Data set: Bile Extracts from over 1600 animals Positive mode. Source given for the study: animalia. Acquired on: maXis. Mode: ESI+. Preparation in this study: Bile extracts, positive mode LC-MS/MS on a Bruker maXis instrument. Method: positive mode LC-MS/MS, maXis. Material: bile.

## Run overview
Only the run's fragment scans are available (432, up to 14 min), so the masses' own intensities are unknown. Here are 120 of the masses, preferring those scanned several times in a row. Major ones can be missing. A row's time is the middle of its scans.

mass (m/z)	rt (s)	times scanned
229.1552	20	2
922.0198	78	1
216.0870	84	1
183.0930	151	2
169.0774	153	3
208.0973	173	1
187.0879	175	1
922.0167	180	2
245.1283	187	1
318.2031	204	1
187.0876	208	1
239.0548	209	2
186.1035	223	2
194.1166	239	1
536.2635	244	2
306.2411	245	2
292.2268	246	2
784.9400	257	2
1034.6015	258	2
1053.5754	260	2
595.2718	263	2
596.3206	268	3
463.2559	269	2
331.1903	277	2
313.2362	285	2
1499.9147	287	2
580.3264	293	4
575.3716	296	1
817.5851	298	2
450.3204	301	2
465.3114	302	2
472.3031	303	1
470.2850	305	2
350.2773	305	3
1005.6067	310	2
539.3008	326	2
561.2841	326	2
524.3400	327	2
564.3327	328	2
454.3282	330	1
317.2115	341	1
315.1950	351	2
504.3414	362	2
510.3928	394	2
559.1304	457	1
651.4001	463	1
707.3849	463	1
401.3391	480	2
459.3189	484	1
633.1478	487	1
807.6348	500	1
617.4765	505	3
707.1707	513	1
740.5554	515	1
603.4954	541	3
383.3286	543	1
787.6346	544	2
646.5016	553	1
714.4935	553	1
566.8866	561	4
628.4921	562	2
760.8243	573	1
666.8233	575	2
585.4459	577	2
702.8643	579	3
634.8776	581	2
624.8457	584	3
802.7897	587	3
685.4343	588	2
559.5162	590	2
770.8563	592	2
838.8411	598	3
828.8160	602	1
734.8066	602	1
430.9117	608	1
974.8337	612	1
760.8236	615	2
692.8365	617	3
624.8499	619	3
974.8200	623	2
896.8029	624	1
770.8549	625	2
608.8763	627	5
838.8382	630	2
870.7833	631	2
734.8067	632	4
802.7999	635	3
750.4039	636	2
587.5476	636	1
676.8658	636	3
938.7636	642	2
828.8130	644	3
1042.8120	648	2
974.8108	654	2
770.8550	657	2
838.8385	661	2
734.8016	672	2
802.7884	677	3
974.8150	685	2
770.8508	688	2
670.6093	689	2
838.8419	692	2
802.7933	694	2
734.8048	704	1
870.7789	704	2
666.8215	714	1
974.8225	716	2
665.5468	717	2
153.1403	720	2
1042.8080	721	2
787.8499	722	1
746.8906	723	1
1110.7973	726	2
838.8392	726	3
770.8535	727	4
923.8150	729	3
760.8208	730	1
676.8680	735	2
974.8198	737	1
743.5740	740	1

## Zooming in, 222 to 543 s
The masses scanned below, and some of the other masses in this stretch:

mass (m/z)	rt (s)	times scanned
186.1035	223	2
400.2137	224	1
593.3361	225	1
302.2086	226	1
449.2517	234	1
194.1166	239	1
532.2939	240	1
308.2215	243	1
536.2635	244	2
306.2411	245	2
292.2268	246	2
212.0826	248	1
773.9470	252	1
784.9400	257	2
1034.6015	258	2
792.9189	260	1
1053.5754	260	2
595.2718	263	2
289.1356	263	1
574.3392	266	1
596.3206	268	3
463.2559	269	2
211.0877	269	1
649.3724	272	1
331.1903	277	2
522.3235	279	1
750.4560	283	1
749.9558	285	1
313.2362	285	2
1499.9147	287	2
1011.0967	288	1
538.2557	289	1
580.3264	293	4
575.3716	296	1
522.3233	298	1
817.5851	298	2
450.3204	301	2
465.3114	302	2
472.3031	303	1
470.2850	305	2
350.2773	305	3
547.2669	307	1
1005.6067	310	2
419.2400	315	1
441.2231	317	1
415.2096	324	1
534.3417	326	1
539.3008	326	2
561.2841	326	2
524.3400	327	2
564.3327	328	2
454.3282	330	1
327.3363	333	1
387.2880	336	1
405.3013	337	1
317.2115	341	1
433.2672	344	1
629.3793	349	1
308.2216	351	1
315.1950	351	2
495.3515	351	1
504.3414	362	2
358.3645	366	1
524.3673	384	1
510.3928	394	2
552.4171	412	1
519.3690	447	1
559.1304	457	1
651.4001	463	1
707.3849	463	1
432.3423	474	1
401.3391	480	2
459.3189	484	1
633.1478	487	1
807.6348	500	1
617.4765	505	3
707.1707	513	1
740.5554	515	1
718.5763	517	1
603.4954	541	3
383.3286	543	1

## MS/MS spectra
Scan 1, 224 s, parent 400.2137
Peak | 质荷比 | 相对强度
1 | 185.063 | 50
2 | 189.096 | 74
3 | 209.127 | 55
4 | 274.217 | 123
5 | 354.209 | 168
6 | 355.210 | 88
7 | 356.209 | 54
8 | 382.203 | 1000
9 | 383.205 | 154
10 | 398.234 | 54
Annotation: Neutral losses: H2O to 382.203, CH2O2 to 354.209.

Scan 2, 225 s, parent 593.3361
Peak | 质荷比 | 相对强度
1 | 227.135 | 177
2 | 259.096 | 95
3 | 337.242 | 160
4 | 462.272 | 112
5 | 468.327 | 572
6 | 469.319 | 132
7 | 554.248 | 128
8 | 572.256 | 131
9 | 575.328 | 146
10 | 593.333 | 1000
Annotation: Ranked ion formulas (unconfirmed): C28H54N2O7PS+ 0.12. Neutral losses: H2O to 575.328.

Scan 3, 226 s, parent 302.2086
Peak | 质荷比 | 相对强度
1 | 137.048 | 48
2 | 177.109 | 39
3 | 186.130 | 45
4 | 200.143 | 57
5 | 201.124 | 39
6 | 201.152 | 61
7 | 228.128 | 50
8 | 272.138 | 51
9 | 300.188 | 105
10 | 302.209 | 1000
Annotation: Tentative composition C14H28N3O4+. This scan alone may not settle the call.

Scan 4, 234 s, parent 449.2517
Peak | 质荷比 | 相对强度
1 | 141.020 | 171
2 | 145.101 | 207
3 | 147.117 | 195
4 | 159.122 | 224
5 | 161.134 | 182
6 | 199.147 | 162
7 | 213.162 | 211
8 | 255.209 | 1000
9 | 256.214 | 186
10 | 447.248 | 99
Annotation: Ion formula C25H37O7+; adduct and structure open. This scan alone may not settle the call.
Peak assignments:
  145.101: C11H13+
  147.117: C11H15+
  199.147: C15H19+
  213.162: C16H21+
  255.209: C19H27+

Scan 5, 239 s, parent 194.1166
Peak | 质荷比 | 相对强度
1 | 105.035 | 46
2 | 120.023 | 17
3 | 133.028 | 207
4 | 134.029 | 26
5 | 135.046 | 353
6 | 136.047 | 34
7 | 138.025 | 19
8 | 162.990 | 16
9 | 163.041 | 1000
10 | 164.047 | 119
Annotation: Tentative composition C11H16NO2+. May be an in-source fragment. Much of the strong signal is not assigned to this ion.

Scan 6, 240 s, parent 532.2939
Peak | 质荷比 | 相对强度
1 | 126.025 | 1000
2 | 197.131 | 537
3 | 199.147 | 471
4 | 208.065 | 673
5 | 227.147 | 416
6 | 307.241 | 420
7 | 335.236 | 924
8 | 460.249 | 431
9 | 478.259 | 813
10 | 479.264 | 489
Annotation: C26H46NO8S+; most likely C26H45NO8S as [M+H]+. No structure assigned. Likely class: Steroids and steroid derivatives.
Peak assignments:
  197.131: C15H17+
  199.147: C15H19+
  208.065: C7H14NO4S+
  227.147: C13H23OS+
  307.241: C23H31+
  335.236: C24H31O+
  460.249: C26H38NO4S+
  478.259: C26H40NO5S+ (3 H2O lost)
  479.264: C23H43O8S+ (C3H3N lost)
Candidates for C26H45NO8S [M+H]+, with the chance of each:
  CC(CCC(=O)NCCS(=O)(=O)O)C1CCC2C3C(O)CC4C(O)C(O)CCC4(C)C3CC(O)C12C: 0.05
  CC(CCC(=O)NCCS(=O)(=O)O)C1CCC2C3C(O)C(O)C4CC(O)CCC4(C)C3CC(O)C12C (in silico): 0.04
  CC(CCC(=O)NCCS(=O)(=O)O)C1CCC2(O)C3C(O)CC4CC(O)CC(O)C4(C)C3CCC12C: 0.04
  other: 0.87

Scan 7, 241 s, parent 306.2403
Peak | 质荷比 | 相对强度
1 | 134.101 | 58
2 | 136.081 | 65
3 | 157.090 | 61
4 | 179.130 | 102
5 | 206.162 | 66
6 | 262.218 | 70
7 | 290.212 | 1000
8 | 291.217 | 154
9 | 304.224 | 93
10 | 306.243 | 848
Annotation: Tentative composition C19H32NO2+. This scan alone may not settle the call.
Peak assignments:
  262.218: C17H28NO+ (C2H4O lost)
  290.212: C18H28NO2+ (CH4 lost)
  306.243: precursor

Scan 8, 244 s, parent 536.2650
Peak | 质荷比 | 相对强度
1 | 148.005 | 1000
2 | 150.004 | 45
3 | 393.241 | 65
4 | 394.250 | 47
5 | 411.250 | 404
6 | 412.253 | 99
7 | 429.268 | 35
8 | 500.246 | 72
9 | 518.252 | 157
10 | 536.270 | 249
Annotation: [M+Na]+ of C26H43NO7S; a weak lead is CC(CCC(=O)NCCS(=O)(=O)O)C1CCC2C3C(O)CC4CC(O)CCC4(C)C3CC(=O)C12C or something close to it. Likely class: Steroids and steroid derivatives.
Peak assignments:
  148.005: C4H6NO3S+
  150.004: C3H4NO6+
  518.252: C26H41NNaO6S+ (H2O lost)
  536.270: precursor

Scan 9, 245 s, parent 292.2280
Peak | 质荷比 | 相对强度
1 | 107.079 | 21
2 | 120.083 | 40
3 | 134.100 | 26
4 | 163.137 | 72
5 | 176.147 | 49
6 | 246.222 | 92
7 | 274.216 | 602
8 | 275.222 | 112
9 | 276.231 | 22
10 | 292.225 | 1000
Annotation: C18H30NO2+; most likely C18H29NO2 as [M+H]+. No structure assigned. This scan alone may not settle the call.
Peak assignments:
  246.222: C17H28N+ (CH2O2 lost)
  274.216: C18H28NO+ (H2O lost)
  292.225: precursor

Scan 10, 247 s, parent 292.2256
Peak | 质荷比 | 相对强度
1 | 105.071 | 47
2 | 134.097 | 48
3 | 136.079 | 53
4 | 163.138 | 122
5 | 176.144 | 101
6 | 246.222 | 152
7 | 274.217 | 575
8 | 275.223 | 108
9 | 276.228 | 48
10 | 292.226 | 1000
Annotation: C18H30NO2+; most likely C18H29NO2 as [M+H]+. No structure assigned.
Peak assignments:
  105.071: C8H9+
  134.097: C9H12N+
  176.144: C12H18N+
  246.222: C17H28N+ (CH2O2 lost)
  274.217: C18H28NO+ (H2O lost)
  292.226: precursor

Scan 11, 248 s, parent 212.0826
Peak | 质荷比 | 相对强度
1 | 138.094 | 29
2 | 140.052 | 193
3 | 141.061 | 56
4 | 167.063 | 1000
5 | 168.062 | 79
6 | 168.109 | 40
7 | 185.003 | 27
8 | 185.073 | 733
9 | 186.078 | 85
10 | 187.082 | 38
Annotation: Ranked ion formulas (unconfirmed): C11H15ClNO+ 0.18; C9H14N3OS+ 0.12. Neutral losses: HCN to 185.073.

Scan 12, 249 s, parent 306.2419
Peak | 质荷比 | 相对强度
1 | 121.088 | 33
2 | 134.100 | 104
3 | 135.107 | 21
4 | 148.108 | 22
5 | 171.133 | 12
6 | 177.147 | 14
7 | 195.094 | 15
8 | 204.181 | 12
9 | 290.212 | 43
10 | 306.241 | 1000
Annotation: Tentative composition C19H32NO2+.

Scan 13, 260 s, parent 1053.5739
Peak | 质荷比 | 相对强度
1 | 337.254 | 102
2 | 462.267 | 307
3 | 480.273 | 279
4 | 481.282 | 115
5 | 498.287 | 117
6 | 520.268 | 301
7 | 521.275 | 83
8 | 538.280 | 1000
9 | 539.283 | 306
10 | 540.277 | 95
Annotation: Ion formula C52H90N2NaO14S2+; adduct and structure open. Much of the strong signal is not assigned to this ion.

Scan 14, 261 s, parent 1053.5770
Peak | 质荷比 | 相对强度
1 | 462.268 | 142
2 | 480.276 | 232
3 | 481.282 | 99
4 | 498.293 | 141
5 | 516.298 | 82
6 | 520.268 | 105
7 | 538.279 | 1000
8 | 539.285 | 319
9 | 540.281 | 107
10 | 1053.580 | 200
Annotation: Ion formula C52H90N2NaO14S2+; adduct and structure open. Much of the strong signal is not assigned to this ion.

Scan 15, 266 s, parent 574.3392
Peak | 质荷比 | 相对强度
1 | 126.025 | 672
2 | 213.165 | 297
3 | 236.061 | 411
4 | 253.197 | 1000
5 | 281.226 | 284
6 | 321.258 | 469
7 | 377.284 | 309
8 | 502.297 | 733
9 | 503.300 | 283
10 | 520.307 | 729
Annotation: C29H51NO8S, [M+H]+, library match (level 2). SMILES N(CCS(=O)(=O)O)C(=O)C(C)C(O)CCC(C)C1CCC2C3C(O)CC4CC(O)CCC4(C)C3CC(O)C12C Regioisomers cannot be ruled out by MS2.
Peak assignments:
  281.226: C21H29+
  321.258: C21H37S+
  502.297: C29H44NO4S+
  520.307: C29H46NO5S+ (3 H2O lost)

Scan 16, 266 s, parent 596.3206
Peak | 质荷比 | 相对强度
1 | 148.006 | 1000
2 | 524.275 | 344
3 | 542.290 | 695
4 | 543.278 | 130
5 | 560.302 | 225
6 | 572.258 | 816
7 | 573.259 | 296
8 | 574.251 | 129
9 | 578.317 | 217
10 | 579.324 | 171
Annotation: Appears at about the same time as scan 15, and the two masses fit one molecule, C29H51NO8S, as [M+H]+ there and [M+Na]+ here. That would make the ion C29H51NNaO8S+.
Peak assignments:
  148.006: C4H6NO3S+

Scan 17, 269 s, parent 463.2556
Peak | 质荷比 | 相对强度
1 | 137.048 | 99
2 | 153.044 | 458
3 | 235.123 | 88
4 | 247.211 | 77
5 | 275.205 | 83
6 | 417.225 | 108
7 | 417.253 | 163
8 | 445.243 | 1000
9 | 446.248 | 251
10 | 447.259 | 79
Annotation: Ranked ion formulas (unconfirmed): C23H35N4O6+ 0.10. Neutral losses: H2O to 445.243, CH2O2 to 417.253.

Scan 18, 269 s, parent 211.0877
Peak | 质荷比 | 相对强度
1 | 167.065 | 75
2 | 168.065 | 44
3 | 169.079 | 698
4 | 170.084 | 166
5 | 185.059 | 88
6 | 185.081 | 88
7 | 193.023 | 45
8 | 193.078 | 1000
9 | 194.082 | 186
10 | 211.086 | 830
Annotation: Ion formula C13H11N2O+; adduct and structure open. This scan alone may not settle the call.

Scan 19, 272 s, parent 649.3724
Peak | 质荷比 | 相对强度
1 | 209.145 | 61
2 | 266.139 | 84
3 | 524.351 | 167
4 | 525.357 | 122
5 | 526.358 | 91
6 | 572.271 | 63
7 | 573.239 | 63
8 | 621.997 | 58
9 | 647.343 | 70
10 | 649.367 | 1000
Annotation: Unknown.

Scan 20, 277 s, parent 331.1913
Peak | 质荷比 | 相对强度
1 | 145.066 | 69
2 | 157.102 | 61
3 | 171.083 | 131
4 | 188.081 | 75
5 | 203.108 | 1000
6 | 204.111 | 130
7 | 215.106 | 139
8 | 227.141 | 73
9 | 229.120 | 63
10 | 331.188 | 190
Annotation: [M+H]+ of C20H26O4; a weak lead is 15-Hydroxy-7-oxodehydroabietic acid, CC(C)(O)c1ccc2c(c1)C(=O)CC1C(C)(C(=O)O)CCCC21C or something close to it.
Peak assignments:
  157.102: C12H13+
  203.108: C13H15O2+
  215.106: C14H15O2+
  229.120: C15H17O2+
  331.188: precursor
Candidates for C20H26O4 [M+H]+, with the chance of each:
  15-Hydroxy-7-oxodehydroabietic acid, CC(C)(O)c1ccc2c(c1)C(=O)CC1C(C)(C(=O)O)CCCC21C: 0.39
  other: 0.61

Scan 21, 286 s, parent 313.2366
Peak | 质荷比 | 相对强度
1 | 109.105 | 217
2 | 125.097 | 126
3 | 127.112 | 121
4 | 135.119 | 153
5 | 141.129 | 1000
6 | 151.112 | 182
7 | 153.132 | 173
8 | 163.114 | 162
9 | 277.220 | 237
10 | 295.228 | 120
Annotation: Tentative composition C18H33O4+. Much of the strong signal is not assigned to this ion.

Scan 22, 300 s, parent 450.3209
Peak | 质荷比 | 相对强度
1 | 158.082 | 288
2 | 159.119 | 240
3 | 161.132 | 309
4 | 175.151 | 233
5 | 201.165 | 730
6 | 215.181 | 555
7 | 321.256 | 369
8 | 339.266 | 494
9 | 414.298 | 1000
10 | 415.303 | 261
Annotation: [M+H]+ of C26H43NO5, probably Glycoursodeoxycholic acid, CC(CCC(=O)NCC(=O)O)C1CCC2C3C(O)CC4CC(O)CCC4(C)C3CCC12C. Likely class: Steroids and steroid derivatives.
Peak assignments:
  158.082: C7H12NO3+
  161.132: C12H17+
  215.181: C16H23+
  321.256: C24H33+
  339.266: C24H35O+
  414.298: C26H40NO3+ (2 H2O lost)
Candidates for C26H43NO5 [M+H]+, with the chance of each:
  Glycoursodeoxycholic acid, CC(CCC(=O)NCC(=O)O)C1CCC2C3C(O)CC4CC(O)CCC4(C)C3CCC12C: 0.82
  glycodeoxycholic acid, CC(CCC(=O)NCC(=O)O)C1CCC2C3CCC4CC(O)CCC4(C)C3CC(O)C12C: 0.03
  other: 0.15

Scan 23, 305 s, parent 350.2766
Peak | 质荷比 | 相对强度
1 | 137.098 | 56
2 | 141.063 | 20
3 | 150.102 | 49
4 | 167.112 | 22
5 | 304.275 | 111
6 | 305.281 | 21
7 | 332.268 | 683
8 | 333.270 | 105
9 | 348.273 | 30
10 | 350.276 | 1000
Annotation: C20H36N3O2+; most likely C20H35N3O2 as [M+H]+. No structure assigned.
Peak assignments:
  150.102: C8H12N3+
  304.275: C19H34N3+ (CH2O2 lost)
  332.268: C20H34N3O+ (H2O lost)

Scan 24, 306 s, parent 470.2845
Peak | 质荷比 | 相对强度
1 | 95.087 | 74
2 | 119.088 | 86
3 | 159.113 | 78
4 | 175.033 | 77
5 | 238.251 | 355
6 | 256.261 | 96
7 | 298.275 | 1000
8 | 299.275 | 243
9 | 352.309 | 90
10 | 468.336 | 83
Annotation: No confident match or formula.

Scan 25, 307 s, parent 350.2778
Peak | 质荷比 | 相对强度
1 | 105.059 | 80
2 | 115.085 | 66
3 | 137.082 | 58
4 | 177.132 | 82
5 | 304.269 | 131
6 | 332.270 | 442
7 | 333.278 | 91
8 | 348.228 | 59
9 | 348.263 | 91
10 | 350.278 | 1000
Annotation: Ion formula C20H36N3O2+; adduct and structure open. This scan alone may not settle the call.

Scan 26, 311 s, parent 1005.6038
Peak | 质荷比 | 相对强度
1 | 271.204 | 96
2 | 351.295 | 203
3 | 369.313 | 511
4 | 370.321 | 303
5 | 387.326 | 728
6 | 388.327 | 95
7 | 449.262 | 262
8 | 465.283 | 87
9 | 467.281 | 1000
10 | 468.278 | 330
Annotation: Tentative composition C52H93O14S2+. This ion alone may not settle the call.
Peak assignments:
  271.204: C19H27O+
  369.313: C26H41O+

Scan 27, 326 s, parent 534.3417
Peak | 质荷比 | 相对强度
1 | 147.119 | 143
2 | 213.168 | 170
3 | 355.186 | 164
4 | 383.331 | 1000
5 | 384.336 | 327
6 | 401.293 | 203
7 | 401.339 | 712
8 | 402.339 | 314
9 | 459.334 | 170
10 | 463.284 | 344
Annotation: Ion formula C27H52NO7S+; adduct and structure open. Likely class: Steroids and steroid derivatives.
Peak assignments:
  147.119: C8H19S+
  213.168: C13H25S+
  383.331: C24H47OS+
  459.334: C25H47O7+ (C2H5NS lost)
  463.284: C27H43O4S+

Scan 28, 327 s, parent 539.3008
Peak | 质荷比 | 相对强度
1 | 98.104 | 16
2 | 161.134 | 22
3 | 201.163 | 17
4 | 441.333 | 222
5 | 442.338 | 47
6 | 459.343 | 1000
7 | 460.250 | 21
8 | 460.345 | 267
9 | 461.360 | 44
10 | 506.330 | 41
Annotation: C27H48NaO7S+; most likely C27H48O7S as [M+Na]+. No structure assigned. Likely class: Steroids and steroid derivatives.
Peak assignments:
  441.333: C27H46NaO3+ (H2O4S lost)
  459.343: C27H48NaO4+ (SO3 lost)

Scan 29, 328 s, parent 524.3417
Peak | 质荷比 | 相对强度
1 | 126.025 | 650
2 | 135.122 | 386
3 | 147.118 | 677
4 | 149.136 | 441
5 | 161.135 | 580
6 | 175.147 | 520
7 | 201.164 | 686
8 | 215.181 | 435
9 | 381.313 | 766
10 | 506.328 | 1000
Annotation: [M+H-H2O]+ of C29H51NO6S; a weak lead is 3alpha,7alpha-dihydroxy-5beta-cholestan-26-oyl taurine, CC(CCCC(C)C1CCC2C3C(O)CC4CC(O)CCC4(C)C3CCC12C)C(=O)NCCS(=O)(=O)O or something close to it. Likely class: Steroids and steroid derivatives.
Peak assignments:
  161.135: C9H21S+
  175.147: C13H19+
  201.164: C15H21+
  381.313: C27H41O+
  506.328: C29H48NO4S+ (H2O lost)
Candidates for C29H51NO6S [M+H-H2O]+, with the chance of each:
  3alpha,7alpha-dihydroxy-5beta-cholestan-26-oyl taurine, CC(CCCC(C)C1CCC2C3C(O)CC4CC(O)CCC4(C)C3CCC12C)C(=O)NCCS(=O)(=O)O: 0.41
  other: 0.59

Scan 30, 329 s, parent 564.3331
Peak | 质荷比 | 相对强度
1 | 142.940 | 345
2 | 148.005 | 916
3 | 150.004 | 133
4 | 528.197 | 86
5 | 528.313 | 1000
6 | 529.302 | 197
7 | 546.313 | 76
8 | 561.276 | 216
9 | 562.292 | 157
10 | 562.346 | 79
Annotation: C29H51NNaO6S+; most likely C29H51NO6S as [M+Na]+. No structure assigned.
Peak assignments:
  142.940: C2NaO4S+
  148.005: C4H6NO3S+
  150.004: C3H4NO6+

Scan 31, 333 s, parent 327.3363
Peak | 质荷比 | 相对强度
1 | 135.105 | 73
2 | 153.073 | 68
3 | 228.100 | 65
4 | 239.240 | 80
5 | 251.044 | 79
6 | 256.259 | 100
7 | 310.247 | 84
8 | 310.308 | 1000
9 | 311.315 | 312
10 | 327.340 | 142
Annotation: C20H43N2O+; most likely C20H42N2O as [M+H]+. No structure assigned.
Peak assignments:
  310.308: C20H40NO+ (NH3 lost)
  327.340: precursor
Candidates for C20H42N2O [M+H]+, with the chance of each:
  N-(2-aminoethyl)octadecanamide, CCCCCCCCCCCCCCCCCC(=O)NCCN: 0.16
  palmitoylputrescine, CCCCCCCCCCCCCCCC(=O)NCCCCN: 0.09
  4-amino-N-hexadecylbutanamide, CCCCCCCCCCCCCCCCNC(=O)CCCN: 0.05
  other: 0.70

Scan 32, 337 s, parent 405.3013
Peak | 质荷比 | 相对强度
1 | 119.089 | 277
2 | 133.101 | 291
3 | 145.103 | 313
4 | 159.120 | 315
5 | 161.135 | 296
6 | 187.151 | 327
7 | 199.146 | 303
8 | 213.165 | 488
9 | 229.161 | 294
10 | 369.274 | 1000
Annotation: Ion formula C25H41O4+; adduct and structure open. This ion alone may not settle the call. Much of the strong signal is not assigned to this ion.

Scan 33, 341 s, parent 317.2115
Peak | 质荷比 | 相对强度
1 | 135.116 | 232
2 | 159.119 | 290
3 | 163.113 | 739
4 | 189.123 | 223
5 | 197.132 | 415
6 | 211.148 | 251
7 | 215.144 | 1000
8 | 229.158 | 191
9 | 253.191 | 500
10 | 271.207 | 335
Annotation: Neutral losses: CH2O2 to 271.207.

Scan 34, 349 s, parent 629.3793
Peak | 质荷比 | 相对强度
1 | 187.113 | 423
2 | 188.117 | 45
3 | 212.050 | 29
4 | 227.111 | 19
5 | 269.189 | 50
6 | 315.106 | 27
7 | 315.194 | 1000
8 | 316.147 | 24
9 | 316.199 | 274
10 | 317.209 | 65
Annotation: Ion formula C40H53O6+; adduct and structure open. Likely class: Prenol lipids.
Peak assignments:
  187.113: C13H15O+
  269.189: C19H25O+
  315.194: C20H27O3+
  317.209: C20H29O3+

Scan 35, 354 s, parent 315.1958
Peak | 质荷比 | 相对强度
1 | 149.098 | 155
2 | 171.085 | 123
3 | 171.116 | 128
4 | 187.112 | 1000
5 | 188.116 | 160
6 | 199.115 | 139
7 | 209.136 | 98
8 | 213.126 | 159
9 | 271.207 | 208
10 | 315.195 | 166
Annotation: Tentatively CC(C)c1ccc2c(c1)C(=O)CC1C(C)(C(=O)O)CCCC21C (C20H26O3, [M+H]+). Likely class: Prenol lipids. This scan alone may not settle the call.
Peak assignments:
  171.116: C13H15+
  187.112: C13H15O+
  213.126: C15H17O+
  271.207: C19H27O+ (CO2 lost)
  315.195: precursor
Candidates for C20H26O3 [M+H]+, with the chance of each:
  CC(C)c1ccc2c(c1)C(=O)CC1C(C)(C(=O)O)CCCC21C: 0.58
  CC(C)c1ccc2c(c1)C(=O)CC1C(C)(C)CCCC21C(=O)O: 0.05
  CC(C)c1ccc2c(c1)C(=O)CC1C(C)(OC=O)CCCC21C: 0.04
  CC(C)c1ccc2c(c1)CC(=O)C1C(C)(C(=O)O)CCCC21C: 0.04
  CC(C)c1ccc2c(c1)C(=O)CC1(C)C(C(=O)O)CCCC21C: 0.03
  other: 0.26

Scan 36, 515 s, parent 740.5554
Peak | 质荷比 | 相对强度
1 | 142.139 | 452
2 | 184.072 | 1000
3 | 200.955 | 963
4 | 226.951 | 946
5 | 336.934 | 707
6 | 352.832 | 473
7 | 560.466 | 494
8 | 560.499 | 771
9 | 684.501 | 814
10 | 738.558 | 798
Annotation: Level 3: PC O-34:4 | C42H78NO7P | [M+H]+. Sum composition; the individual chains are not resolved.
Peak assignments:
  184.072: C5H15NO4P+
  560.466: C35H62NO4+
  684.501: C38H71NO7P+ (C4H8 lost)

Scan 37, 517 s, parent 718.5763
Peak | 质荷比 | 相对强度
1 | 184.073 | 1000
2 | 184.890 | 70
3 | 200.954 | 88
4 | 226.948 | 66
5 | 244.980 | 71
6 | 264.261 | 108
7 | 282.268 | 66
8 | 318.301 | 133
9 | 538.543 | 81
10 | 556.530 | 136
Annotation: Level 3: PC O-32:1 | C40H80NO7P | [M+H]+. Only the total of carbons and double bonds is known.
Peak assignments:
  184.073: C5H15NO4P+
  318.301: C18H40NO3+
  556.530: C34H70NO4+

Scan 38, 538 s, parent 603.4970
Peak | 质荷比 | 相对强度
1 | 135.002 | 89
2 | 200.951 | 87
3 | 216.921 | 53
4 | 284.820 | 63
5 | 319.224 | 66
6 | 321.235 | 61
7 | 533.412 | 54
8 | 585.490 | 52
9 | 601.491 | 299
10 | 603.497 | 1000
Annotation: Tentative composition C38H67O5+.

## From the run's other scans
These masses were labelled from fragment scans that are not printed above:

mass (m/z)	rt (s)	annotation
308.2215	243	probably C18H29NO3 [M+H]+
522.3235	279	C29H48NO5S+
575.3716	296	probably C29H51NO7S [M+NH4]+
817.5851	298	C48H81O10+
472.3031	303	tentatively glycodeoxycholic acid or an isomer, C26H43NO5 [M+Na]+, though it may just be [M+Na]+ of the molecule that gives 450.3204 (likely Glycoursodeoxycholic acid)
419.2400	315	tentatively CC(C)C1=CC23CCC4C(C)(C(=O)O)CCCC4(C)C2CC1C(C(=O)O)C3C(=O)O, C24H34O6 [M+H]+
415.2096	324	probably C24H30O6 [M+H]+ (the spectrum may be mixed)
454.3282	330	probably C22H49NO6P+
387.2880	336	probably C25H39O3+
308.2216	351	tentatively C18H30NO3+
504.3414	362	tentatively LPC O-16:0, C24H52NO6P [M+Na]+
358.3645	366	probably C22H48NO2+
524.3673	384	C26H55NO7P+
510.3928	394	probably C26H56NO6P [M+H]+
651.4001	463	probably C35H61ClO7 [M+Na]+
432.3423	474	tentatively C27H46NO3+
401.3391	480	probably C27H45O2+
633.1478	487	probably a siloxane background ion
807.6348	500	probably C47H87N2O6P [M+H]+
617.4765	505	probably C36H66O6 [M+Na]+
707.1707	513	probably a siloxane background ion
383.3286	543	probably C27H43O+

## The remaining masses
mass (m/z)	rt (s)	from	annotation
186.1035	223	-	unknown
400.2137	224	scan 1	unknown
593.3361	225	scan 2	unknown
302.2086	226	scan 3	tentatively C14H28N3O4+
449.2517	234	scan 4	probably C25H37O7+
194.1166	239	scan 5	tentatively C11H16NO2+ (the spectrum may be mixed)
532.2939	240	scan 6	probably C26H45NO8S [M+H]+
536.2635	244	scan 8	tentatively CC(CCC(=O)NCCS(=O)(=O)O)C1CCC2C3C(O)CC4CC(O)CCC4(C)C3CC(=O)C12C or an isomer, C26H43NO7S [M+Na]+
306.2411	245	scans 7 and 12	tentatively C19H32NO2+
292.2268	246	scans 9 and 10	probably C18H29NO2 [M+H]+
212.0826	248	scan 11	unknown
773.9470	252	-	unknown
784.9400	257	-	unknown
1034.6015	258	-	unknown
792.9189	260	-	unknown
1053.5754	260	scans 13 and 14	probably C52H90N2NaO14S2+ (the spectrum may be mixed)
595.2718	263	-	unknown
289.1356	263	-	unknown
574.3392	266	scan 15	putatively CC(CCC(O)C(C)C(=O)NCCS(=O)(=O)O)C1CCC2C3C(O)CC4CC(O)CCC4(C)C3CC(O)C12C, C29H51NO8S [M+H]+
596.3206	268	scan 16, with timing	probably [M+Na]+ of the molecule that gives 574.3392 (C29H51NO8S)
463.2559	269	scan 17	unknown
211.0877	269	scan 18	probably C13H11N2O+
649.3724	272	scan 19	unknown
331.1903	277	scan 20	tentatively 15-Hydroxy-7-oxodehydroabietic acid or an isomer, C20H26O4 [M+H]+
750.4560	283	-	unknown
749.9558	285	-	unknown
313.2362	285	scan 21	tentatively C18H33O4+ (the spectrum may be mixed)
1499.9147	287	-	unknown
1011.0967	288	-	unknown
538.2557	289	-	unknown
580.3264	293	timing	probably [M+Na]+ of the molecule that gives 575.3716 (C29H51NO7S)
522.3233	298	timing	probably [M+H-2H2O]+ of the molecule that gives 575.3716 (C29H51NO7S)
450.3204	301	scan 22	likely Glycoursodeoxycholic acid, C26H43NO5 [M+H]+
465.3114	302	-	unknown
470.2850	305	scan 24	unknown
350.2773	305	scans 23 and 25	probably C20H35N3O2 [M+H]+
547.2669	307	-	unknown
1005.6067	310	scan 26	tentatively C52H93O14S2+
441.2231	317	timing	probably [M+Na]+ of the molecule that gives 419.2400 (C24H34O6)
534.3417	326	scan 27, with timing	probably [M+NH4]+ of the molecule that gives 539.3008 (C27H48O7S)
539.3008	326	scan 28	probably C27H48O7S [M+Na]+
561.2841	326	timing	probably [M+2Na-H]+ of the molecule that gives 539.3008 (C27H48O7S)
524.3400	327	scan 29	tentatively 3alpha,7alpha-dihydroxy-5beta-cholestan-26-oyl taurine or an isomer, C29H51NO6S [M+H-H2O]+
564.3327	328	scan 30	probably C29H51NO6S [M+Na]+
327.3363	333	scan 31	probably C20H42N2O [M+H]+
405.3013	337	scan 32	probably C25H41O4+ (the spectrum may be mixed)
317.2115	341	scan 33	unknown
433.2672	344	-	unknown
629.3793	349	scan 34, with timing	probably [2M+H]+ of the molecule that gives 315.1950 (tentatively CC(C)c1ccc2c(c1)C(=O)CC1C(C)(C(=O)O)CCCC21C)
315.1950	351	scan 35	tentatively CC(C)c1ccc2c(c1)C(=O)CC1C(C)(C(=O)O)CCCC21C, C20H26O3 [M+H]+
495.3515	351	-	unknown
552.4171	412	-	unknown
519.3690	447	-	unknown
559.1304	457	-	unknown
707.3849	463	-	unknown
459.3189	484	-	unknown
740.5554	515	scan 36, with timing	PC O-34:4, C42H78NO7P [M+H]+, though it may just be [M+Na]+ of the molecule that gives 718.5763 (PC O-32:1)
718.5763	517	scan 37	PC O-32:1, C40H80NO7P [M+H]+
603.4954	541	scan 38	tentatively C38H67O5+

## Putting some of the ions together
- At 266 s, 2 masses probably come from one molecule, putatively CC(CCC(O)C(C)C(=O)NCCS(=O)(=O)O)C1CCC2C3C(O)CC4CC(O)CCC4(C)C3CC(O)C12C (C29H51NO8S): 574.3392 [M+H]+ and 596.3206 [M+Na]+.
- At 296 s, 3 masses probably come from one molecule, C29H51NO7S: 575.3716 [M+NH4]+, 580.3264 [M+Na]+ and 522.3233 [M+H-2H2O]+.
- At 315 s, 2 masses probably come from one molecule, tentatively CC(C)C1=CC23CCC4C(C)(C(=O)O)CCCC4(C)C2CC1C(C(=O)O)C3C(=O)O (C24H34O6): 419.2400 [M+H]+ and 441.2231 [M+Na]+.
- At 326 s, 3 masses probably come from one molecule, C27H48O7S: 539.3008 [M+Na]+, 534.3417 [M+NH4]+ and 561.2841 [M+2Na-H]+.
- At 351 s, 2 masses probably come from one molecule, tentatively CC(C)c1ccc2c(c1)C(=O)CC1C(C)(C(=O)O)CCCC21C (C20H26O3): 315.1950 [M+H]+ and 629.3793 [2M+H]+.